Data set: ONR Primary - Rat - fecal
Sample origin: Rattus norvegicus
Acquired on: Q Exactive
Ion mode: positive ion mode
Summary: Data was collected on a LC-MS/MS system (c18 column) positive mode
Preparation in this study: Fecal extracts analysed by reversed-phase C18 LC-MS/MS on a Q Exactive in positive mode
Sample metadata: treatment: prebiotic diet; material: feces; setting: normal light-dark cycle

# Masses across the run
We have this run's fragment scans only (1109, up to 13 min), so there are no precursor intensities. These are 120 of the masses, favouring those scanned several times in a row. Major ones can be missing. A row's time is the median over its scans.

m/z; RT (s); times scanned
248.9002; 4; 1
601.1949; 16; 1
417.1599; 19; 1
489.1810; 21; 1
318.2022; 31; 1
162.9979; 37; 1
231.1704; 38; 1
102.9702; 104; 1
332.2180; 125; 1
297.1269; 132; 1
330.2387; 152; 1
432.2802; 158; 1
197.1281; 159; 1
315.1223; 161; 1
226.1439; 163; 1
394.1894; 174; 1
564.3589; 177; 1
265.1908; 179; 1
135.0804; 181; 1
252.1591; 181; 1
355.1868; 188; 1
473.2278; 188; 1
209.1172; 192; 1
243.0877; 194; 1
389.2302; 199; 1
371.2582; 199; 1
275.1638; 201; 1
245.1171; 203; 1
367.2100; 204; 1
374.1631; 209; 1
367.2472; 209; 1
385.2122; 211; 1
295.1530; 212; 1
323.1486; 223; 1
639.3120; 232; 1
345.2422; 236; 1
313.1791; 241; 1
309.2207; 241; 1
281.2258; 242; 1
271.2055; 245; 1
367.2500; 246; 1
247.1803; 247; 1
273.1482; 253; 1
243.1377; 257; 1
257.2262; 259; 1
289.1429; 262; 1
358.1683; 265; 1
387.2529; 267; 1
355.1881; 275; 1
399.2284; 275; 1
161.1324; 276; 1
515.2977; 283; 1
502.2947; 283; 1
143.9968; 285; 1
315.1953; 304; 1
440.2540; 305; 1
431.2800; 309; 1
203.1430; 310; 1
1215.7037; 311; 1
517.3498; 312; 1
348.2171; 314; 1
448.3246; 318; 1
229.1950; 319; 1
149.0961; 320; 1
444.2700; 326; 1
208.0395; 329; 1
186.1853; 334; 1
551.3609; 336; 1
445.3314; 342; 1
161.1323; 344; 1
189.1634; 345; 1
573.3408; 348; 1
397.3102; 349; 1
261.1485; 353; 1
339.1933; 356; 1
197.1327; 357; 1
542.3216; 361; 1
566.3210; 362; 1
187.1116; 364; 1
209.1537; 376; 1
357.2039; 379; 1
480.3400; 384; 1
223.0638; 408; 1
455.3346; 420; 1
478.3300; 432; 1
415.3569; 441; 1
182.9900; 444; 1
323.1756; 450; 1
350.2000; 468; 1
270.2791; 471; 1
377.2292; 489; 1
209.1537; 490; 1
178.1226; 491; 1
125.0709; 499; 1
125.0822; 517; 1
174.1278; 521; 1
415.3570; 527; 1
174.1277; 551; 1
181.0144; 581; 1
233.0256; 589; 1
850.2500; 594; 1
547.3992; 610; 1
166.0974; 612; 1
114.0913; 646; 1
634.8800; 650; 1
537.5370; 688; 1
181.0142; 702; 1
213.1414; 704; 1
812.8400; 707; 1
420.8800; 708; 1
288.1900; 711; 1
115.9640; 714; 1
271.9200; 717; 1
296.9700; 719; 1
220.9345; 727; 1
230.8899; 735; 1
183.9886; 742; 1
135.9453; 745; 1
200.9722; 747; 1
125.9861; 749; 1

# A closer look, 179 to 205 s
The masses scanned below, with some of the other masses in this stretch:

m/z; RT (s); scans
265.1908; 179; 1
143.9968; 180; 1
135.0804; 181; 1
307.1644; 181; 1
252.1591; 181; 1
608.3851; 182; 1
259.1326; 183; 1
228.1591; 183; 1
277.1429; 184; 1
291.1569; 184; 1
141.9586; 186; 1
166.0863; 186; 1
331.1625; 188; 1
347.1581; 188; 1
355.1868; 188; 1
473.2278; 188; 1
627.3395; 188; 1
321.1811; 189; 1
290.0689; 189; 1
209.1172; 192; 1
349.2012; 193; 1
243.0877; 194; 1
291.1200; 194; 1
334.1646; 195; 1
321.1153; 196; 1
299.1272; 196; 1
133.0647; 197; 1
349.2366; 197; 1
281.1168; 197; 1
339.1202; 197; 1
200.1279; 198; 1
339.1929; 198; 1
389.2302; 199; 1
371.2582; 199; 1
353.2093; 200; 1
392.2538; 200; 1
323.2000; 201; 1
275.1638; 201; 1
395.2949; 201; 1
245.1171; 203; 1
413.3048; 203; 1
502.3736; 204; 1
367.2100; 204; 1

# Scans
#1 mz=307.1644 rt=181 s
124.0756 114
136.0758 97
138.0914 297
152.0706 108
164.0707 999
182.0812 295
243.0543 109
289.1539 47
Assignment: Ion formula C16H23N2O4+; adduct and structure open. Confidence 0.99.
Fragment ions:
  m/z 289.1539 C16H21N2O3+ (loss of H2O)
  m/z 182.0812 C9H12NO3+ (loss of C7H11NO)
  m/z 164.0707 C9H10NO2+ (loss of C7H13NO2)
  m/z 152.0706 C8H10NO2+ (loss of C8H13NO2)
  m/z 138.0914 C8H12NO+ (loss of C8H11NO3)
  m/z 136.0758 C8H10NO+ (loss of C8H13NO3)
  m/z 124.0756 C7H10NO+ (loss of C9H13NO3)

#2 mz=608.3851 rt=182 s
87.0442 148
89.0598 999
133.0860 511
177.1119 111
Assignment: [M+NH4]+ of C26H54O14: HO-PEG13-OH, OCCOCCOCCOCCOCCOCCOCCOCCOCCOCCOCCOCCOCCO. Confidence 0.97. Likely class: Organooxygen compounds.
Ranked candidates for C26H54O14 [M+NH4]+:
  HO-PEG13-OH, OCCOCCOCCOCCOCCOCCOCCOCCOCCOCCOCCOCCOCCO 0.97
  none of these 0.03
Fragment ions:
  m/z 177.1119 C8H17O4+ (*CCOCCOCCOCCO)
  m/z 133.0860 C6H13O3+ (*CCOCCOCCO)
  m/z 89.0598 C4H9O2+ (*CCOCCO)
  m/z 87.0442 C4H7O2+

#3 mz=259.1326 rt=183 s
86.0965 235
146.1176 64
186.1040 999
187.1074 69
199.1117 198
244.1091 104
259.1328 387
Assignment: Formula only (level 4): ion C16H19O3+; adduct uncertain.
Fragment ions:
  m/z 259.1328 precursor
  m/z 244.1091 C15H16O3+•
  m/z 199.1117 C14H15O+ (loss of C2H4O2)
  m/z 186.1040 C13H14O+•

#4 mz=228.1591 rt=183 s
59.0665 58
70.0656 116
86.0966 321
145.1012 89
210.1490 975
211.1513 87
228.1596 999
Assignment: Ion formula C12H22NO3+; adduct and structure open. Confidence 0.99.
Fragment ions:
  m/z 228.1596 precursor
  m/z 210.1490 C12H20NO2+ (loss of H2O)
  m/z 145.1012 C11H13+
  m/z 86.0966 C5H12N+ (loss of C7H10O3)
  m/z 70.0656 C4H8N+ (loss of C8H14O3)

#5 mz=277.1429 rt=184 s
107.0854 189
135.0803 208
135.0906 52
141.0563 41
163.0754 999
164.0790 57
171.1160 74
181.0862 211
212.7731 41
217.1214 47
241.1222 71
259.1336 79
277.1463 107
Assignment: Ion formula C16H21O4+; adduct and structure open. Confidence 1.00.
Fragment ions:
  m/z 277.1463 precursor
  m/z 259.1336 C16H19O3+ (loss of H2O)
  m/z 241.1222 C16H17O2+ (loss of 2 H2O)
  m/z 181.0862 C10H13O3+ (loss of C6H8O)
  m/z 171.1160 C13H15+ (loss of C3H6O4)
  m/z 163.0754 C10H11O2+ (loss of C6H10O2)
  m/z 135.0803 C9H11O+ (loss of C7H10O3)
  m/z 107.0854 C8H11+ (loss of C8H10O4)

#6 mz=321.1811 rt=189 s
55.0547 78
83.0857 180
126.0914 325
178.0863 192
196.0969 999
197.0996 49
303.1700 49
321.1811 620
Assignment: Tentative composition C17H25N2O4+. Confidence 0.81.
Fragment ions:
  m/z 321.1811 precursor
  m/z 303.1700 C17H23N2O3+ (loss of H2O)
  m/z 196.0969 C10H14NO3+ (loss of C7H11NO)
  m/z 178.0863 C10H12NO2+ (loss of C7H13NO2)
  m/z 126.0914 C7H12NO+ (loss of C10H13NO3)
  m/z 83.0857 C6H11+
  m/z 55.0547 C4H7+

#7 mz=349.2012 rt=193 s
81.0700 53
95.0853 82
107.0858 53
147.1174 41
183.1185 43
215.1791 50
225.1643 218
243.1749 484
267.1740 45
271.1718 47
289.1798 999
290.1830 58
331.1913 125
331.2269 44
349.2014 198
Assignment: Ion formula C20H29O5+; adduct and structure open. Confidence 1.00.
Fragment ions:
  m/z 349.2014 precursor
  m/z 331.1913 C20H27O4+ (loss of H2O)
  m/z 289.1798 C18H25O3+ (loss of C2H4O2)
  m/z 267.1740 C19H23O+
  m/z 243.1749 C17H23O+ (loss of C3H6O4)
  m/z 225.1643 C17H21+ (loss of C3H8O5)
  m/z 215.1791 C16H23+ (loss of C4H6O5)
  m/z 147.1174 C11H15+
  m/z 107.0858 C8H11+
  m/z 95.0853 C7H11+
  m/z 81.0700 C6H9+

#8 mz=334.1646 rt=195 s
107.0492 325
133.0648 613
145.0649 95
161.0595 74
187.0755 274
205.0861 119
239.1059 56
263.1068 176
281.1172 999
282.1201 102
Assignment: Ion formula C18H24NO5+; adduct and structure open. Confidence 1.00.
Fragment ions:
  m/z 281.1172 C18H17O3+ (loss of 2 H2O + NH3)
  m/z 263.1068 C18H15O2+
  m/z 205.0861 C12H13O3+ (loss of C6H11NO2)
  m/z 187.0755 C12H11O2+ (loss of C6H13NO3)
  m/z 161.0595 C10H9O2+ (loss of C8H15NO3)
  m/z 145.0649 C10H9O+ (loss of C8H15NO4)
  m/z 133.0648 C9H9O+
  m/z 107.0492 C7H7O+

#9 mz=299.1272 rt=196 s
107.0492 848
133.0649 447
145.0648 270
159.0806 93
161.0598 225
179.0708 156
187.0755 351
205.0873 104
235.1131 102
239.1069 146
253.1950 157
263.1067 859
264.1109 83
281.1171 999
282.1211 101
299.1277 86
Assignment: Neutral formula C18H18O4 ([M+H]+); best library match Enterolactone, SMILES c1ccc(CC2COC(=O)C2Cc2cccc(O)c2)cc1O. Compound class: Lignans, neolignans and related compounds / Furanoid lignans.
Fragment ions:
  m/z 299.1277 precursor
  m/z 281.1171 C18H17O3+ (loss of H2O)
  m/z 263.1067 C18H15O2+ (loss of 2 H2O)
  m/z 239.1069 C16H15O2+ (loss of C2H4O2)
  m/z 187.0755 C12H11O2+ (loss of C6H8O2)
  m/z 179.0708 C10H11O3+ (loss of C8H8O)
  m/z 161.0598 C10H9O2+ (loss of C8H10O2)
  m/z 159.0806 C11H11O+ (loss of C7H8O3)
  m/z 145.0648 C10H9O+ (loss of C8H10O3)
  m/z 133.0649 C9H9O+ (loss of C9H10O3)
  m/z 107.0492 C7H7O+ (*Cc1cccc(O)c1)

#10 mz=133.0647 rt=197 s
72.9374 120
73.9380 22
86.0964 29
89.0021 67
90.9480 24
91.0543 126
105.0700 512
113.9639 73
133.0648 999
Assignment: Ion formula C9H9O+; adduct and structure open. Confidence 1.00.
Ranked candidates:
  indan-2-one, O=C1Cc2ccccc2C1 as [M+H]+ 0.06
  Phenylacetylcarbinol, CC(=O)C(O)c1ccccc1 as [M+H-H2O]+ 0.05
  none of these 0.89
Fragment ions:
  m/z 133.0648 precursor
  m/z 105.0700 C8H9+ (loss of CO)
  m/z 91.0543 C7H7+ (loss of C2H2O)

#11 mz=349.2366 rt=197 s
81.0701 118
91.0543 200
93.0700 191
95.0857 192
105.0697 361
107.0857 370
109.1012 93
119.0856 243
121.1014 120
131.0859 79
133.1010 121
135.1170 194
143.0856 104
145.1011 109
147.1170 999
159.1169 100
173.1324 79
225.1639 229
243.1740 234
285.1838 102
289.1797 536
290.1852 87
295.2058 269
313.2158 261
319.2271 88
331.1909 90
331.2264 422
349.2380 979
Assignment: Ion formula C21H33O4+; adduct and structure open. Confidence 1.00.
Fragment ions:
  m/z 349.2380 precursor
  m/z 331.2264 C21H31O3+ (loss of H2O)
  m/z 319.2271 C20H31O3+ (loss of CH2O)
  m/z 313.2158 C21H29O2+ (loss of 2 H2O)
  m/z 295.2058 C21H27O+ (loss of 3 H2O)
  m/z 289.1797 C18H25O3+ (loss of C3H8O)
  m/z 243.1740 C17H23O+ (loss of C4H10O3)
  m/z 173.1324 C13H17+ (loss of C8H16O4)
  m/z 159.1169 C12H15+ (loss of C9H18O4)
  m/z 147.1170 C11H15+
  m/z 145.1011 C11H13+
  m/z 143.0856 C11H11+
  m/z 135.1170 C10H15+
  m/z 133.1010 C10H13+
  m/z 131.0859 C10H11+
  m/z 121.1014 C9H13+
  m/z 119.0856 C9H11+
  m/z 109.1012 C8H13+
  m/z 107.0857 C8H11+
  m/z 105.0697 C8H9+
  m/z 95.0857 C7H11+
  m/z 93.0700 C7H9+
  m/z 91.0543 C7H7+
  m/z 81.0701 C6H9+

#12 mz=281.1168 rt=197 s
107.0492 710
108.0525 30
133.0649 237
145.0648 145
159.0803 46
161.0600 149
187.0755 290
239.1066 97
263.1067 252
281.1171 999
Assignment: Comes out with scan 9, and together they fit one molecule, C18H18O4, as [M+H]+ there and [M+H-H2O]+ here. So this ion is probably C18H17O3+.
Fragment ions:
  m/z 281.1171 precursor
  m/z 263.1067 C18H15O2+ (loss of H2O)
  m/z 239.1066 C16H15O2+ (loss of C2H2O)
  m/z 187.0755 C12H11O2+ (loss of C6H6O)
  m/z 161.0600 C10H9O2+ (loss of C8H8O)
  m/z 159.0803 C11H11O+ (loss of C7H6O2)
  m/z 145.0648 C10H9O+ (loss of C8H8O2)
  m/z 133.0649 C9H9O+ (loss of C9H8O2)
  m/z 107.0492 C7H7O+ (loss of C11H10O2)

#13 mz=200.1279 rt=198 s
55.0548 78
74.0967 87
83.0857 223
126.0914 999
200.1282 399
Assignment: Ion formula C10H18NO3+; adduct and structure open. Confidence 1.00.
Fragment ions:
  m/z 200.1282 precursor
  m/z 126.0914 C7H12NO+ (loss of C3H6O2)
  m/z 83.0857 C6H11+ (loss of C4H7NO3)
  m/z 74.0967 C4H12N+ (loss of C6H6O3)
  m/z 55.0548 C4H7+ (loss of C6H11NO3)

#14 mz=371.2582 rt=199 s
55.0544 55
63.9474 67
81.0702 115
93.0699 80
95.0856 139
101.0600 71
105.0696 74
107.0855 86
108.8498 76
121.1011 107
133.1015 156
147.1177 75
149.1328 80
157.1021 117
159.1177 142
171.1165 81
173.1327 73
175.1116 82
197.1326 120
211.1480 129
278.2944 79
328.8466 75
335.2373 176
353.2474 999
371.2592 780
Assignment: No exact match. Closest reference: ChenoDeoxyCholic acid, CC(CCC(=O)O)C1CCC2C3C(O)CC4CC(O)CCC4(C)C3CCC12C ([M+H-H2O]+ 375.2894), shifted by -4.0313 (-H4). Ion formula C24H35O3+. The link is tentative.
Fragment ions:
  m/z 371.2592 precursor
  m/z 353.2474 C24H33O2+ (loss of H2O)
  m/z 335.2373 C24H31O+ (loss of 2 H2O)
  m/z 211.1480 C16H19+ (loss of C8H16O3)
  m/z 197.1326 C15H17+ (loss of C9H18O3)
  m/z 175.1116 C12H15O+ (loss of C12H20O2)
  m/z 173.1327 C13H17+ (loss of C11H18O3)
  m/z 171.1165 C13H15+
  m/z 159.1177 C12H15+
  m/z 157.1021 C12H13+
  m/z 149.1328 C11H17+
  m/z 147.1177 C11H15+
  m/z 133.1015 C10H13+
  m/z 121.1011 C9H13+
  m/z 107.0855 C8H11+
  m/z 105.0696 C8H9+
  m/z 101.0600 C5H9O2+
  m/z 95.0856 C7H11+
  m/z 93.0699 C7H9+
  m/z 81.0702 C6H9+
  m/z 55.0544 C4H7+

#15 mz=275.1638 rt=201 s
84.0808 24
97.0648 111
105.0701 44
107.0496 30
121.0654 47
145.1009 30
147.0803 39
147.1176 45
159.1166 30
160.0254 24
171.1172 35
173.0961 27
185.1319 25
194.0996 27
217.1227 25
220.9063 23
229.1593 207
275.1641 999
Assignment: Precursor ion composition C17H23O3+; no structure assigned.
Fragment ions:
  m/z 275.1641 precursor
  m/z 229.1593 C16H21O+ (loss of CH2O2)
  m/z 217.1227 C14H17O2+ (loss of C3H6O)
  m/z 185.1319 C14H17+ (loss of C3H6O3)
  m/z 173.0961 C12H13O+ (loss of C5H10O2)
  m/z 171.1172 C13H15+ (loss of C4H8O3)
  m/z 159.1166 C12H15+ (loss of C5H8O3)
  m/z 147.1176 C11H15+ (loss of C6H8O3)
  m/z 147.0803 C10H11O+ (loss of C7H12O2)
  m/z 145.1009 C11H13+ (loss of C6H10O3)
  m/z 121.0654 C8H9O+ (loss of C9H14O2)
  m/z 107.0496 C7H7O+ (loss of C10H16O2)
  m/z 105.0701 C8H9+ (loss of C9H14O3)
  m/z 97.0648 C6H9O+ (loss of C11H14O2)

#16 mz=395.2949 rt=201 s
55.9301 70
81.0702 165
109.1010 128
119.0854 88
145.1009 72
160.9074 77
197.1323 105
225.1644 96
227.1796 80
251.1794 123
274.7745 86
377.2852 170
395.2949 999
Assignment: Tentative composition C27H39O2+. Confidence 0.85.
Fragment ions:
  m/z 395.2949 precursor
  m/z 377.2852 C27H37O+ (loss of H2O)
  m/z 251.1794 C19H23+ (loss of C8H16O2)
  m/z 227.1796 C17H23+ (loss of C10H16O2)
  m/z 225.1644 C17H21+ (loss of C10H18O2)
  m/z 197.1323 C15H17+ (loss of C12H22O2)
  m/z 145.1009 C11H13+
  m/z 119.0854 C9H11+
  m/z 109.1010 C8H13+
  m/z 81.0702 C6H9+

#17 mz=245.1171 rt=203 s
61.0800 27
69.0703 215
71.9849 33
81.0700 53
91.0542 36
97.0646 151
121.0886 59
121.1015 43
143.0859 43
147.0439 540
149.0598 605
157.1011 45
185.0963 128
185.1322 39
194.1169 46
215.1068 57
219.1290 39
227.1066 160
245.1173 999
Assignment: Ion formula C15H17O3+; adduct and structure open. Confidence 0.99.
Fragment ions:
  m/z 245.1173 precursor
  m/z 227.1066 C15H15O2+ (loss of H2O)
  m/z 215.1068 C14H15O2+ (loss of CH2O)
  m/z 185.0963 C13H13O+ (loss of C2H4O2)
  m/z 157.1011 C12H13+ (loss of C3H4O3)
  m/z 149.0598 C9H9O2+ (loss of C6H8O)
  m/z 147.0439 C9H7O2+ (loss of C6H10O)
  m/z 143.0859 C11H11+ (loss of C4H6O3)
  m/z 121.1015 C9H13+ (loss of C6H4O3)
  m/z 97.0646 C6H9O+ (loss of C9H8O2)
  m/z 91.0542 C7H7+ (loss of C8H10O3)
  m/z 81.0700 C6H9+ (loss of C9H8O3)
  m/z 69.0703 C5H9+ (loss of C10H8O3)

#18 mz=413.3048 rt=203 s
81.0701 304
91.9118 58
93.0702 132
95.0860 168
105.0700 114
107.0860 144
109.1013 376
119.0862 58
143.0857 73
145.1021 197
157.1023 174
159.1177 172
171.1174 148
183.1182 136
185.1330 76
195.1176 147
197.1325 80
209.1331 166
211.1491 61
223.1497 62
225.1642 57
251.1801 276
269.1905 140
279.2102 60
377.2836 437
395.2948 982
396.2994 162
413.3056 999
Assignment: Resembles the [M+H-2H2O]+ spectrum of 5beta-Bufol (CC(CCCC(C)(O)CO)C1CCC2C3C(O)CC4CC(O)CCC4(C)C3CC(O)C12C, m/z 417.3363); the precursor differs by -H4. That gives C27H41O3+. The formula is firmer than the structure.
Fragment ions:
  m/z 413.3056 precursor
  m/z 395.2948 C27H39O2+ (loss of H2O)
  m/z 377.2836 C27H37O+ (loss of 2 H2O)
  m/z 269.1905 C19H25O+ (loss of C8H16O2)
  m/z 251.1801 C19H23+ (loss of C8H18O3)
  m/z 225.1642 C17H21+ (loss of C10H20O3)
  m/z 211.1491 C16H19+
  m/z 209.1331 C16H17+
  m/z 197.1325 C15H17+
  m/z 195.1176 C15H15+
  m/z 185.1330 C14H17+
  m/z 171.1174 C13H15+
  m/z 159.1177 C12H15+
  m/z 157.1023 C12H13+
  m/z 145.1021 C11H13+
  m/z 143.0857 C11H11+
  m/z 119.0862 C9H11+
  m/z 109.1013 C8H13+
  m/z 107.0860 C8H11+
  m/z 105.0700 C8H9+
  m/z 95.0860 C7H11+

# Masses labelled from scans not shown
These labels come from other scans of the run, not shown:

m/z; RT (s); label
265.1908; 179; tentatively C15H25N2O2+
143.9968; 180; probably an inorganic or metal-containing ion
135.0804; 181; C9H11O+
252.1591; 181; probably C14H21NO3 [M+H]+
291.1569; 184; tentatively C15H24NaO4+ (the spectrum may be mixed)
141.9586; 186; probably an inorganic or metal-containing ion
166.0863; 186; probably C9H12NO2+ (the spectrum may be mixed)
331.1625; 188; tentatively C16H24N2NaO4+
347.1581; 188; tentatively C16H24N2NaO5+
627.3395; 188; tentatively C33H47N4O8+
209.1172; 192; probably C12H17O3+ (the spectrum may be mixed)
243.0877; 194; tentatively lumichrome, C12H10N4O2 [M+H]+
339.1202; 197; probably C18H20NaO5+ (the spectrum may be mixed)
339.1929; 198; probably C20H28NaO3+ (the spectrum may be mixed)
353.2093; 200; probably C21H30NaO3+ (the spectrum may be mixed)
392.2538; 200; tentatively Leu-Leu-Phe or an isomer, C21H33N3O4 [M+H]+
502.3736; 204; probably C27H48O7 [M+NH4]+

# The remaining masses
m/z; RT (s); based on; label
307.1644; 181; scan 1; C16H23N2O4+
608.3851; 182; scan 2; HO-PEG13-OH, C26H54O14 [M+NH4]+, usually a lab contaminant
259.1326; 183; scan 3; C16H19O3+
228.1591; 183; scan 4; C12H22NO3+
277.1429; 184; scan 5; C16H21O4+
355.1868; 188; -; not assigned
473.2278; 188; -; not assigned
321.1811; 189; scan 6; tentatively C17H25N2O4+
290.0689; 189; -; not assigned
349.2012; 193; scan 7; C20H29O5+
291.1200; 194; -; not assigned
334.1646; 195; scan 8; C18H24NO5+
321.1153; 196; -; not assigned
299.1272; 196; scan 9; putatively Enterolactone, C18H18O4 [M+H]+
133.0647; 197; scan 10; C9H9O+
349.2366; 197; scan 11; C21H33O4+
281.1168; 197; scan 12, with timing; probably [M+H-H2O]+ of the molecule that gives 299.1272 (putatively Enterolactone)
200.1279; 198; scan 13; C10H18NO3+
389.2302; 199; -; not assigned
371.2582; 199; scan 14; C24H35O3+
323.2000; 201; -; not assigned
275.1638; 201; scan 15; C17H23O3+
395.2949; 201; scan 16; tentatively C27H39O2+
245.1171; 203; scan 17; C15H17O3+
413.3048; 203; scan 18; C27H41O3+
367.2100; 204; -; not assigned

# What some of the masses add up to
- At 196 s, 2 masses probably come from one molecule, putatively Enterolactone (C18H18O4): 299.1272 [M+H]+ and 281.1168 [M+H-H2O]+.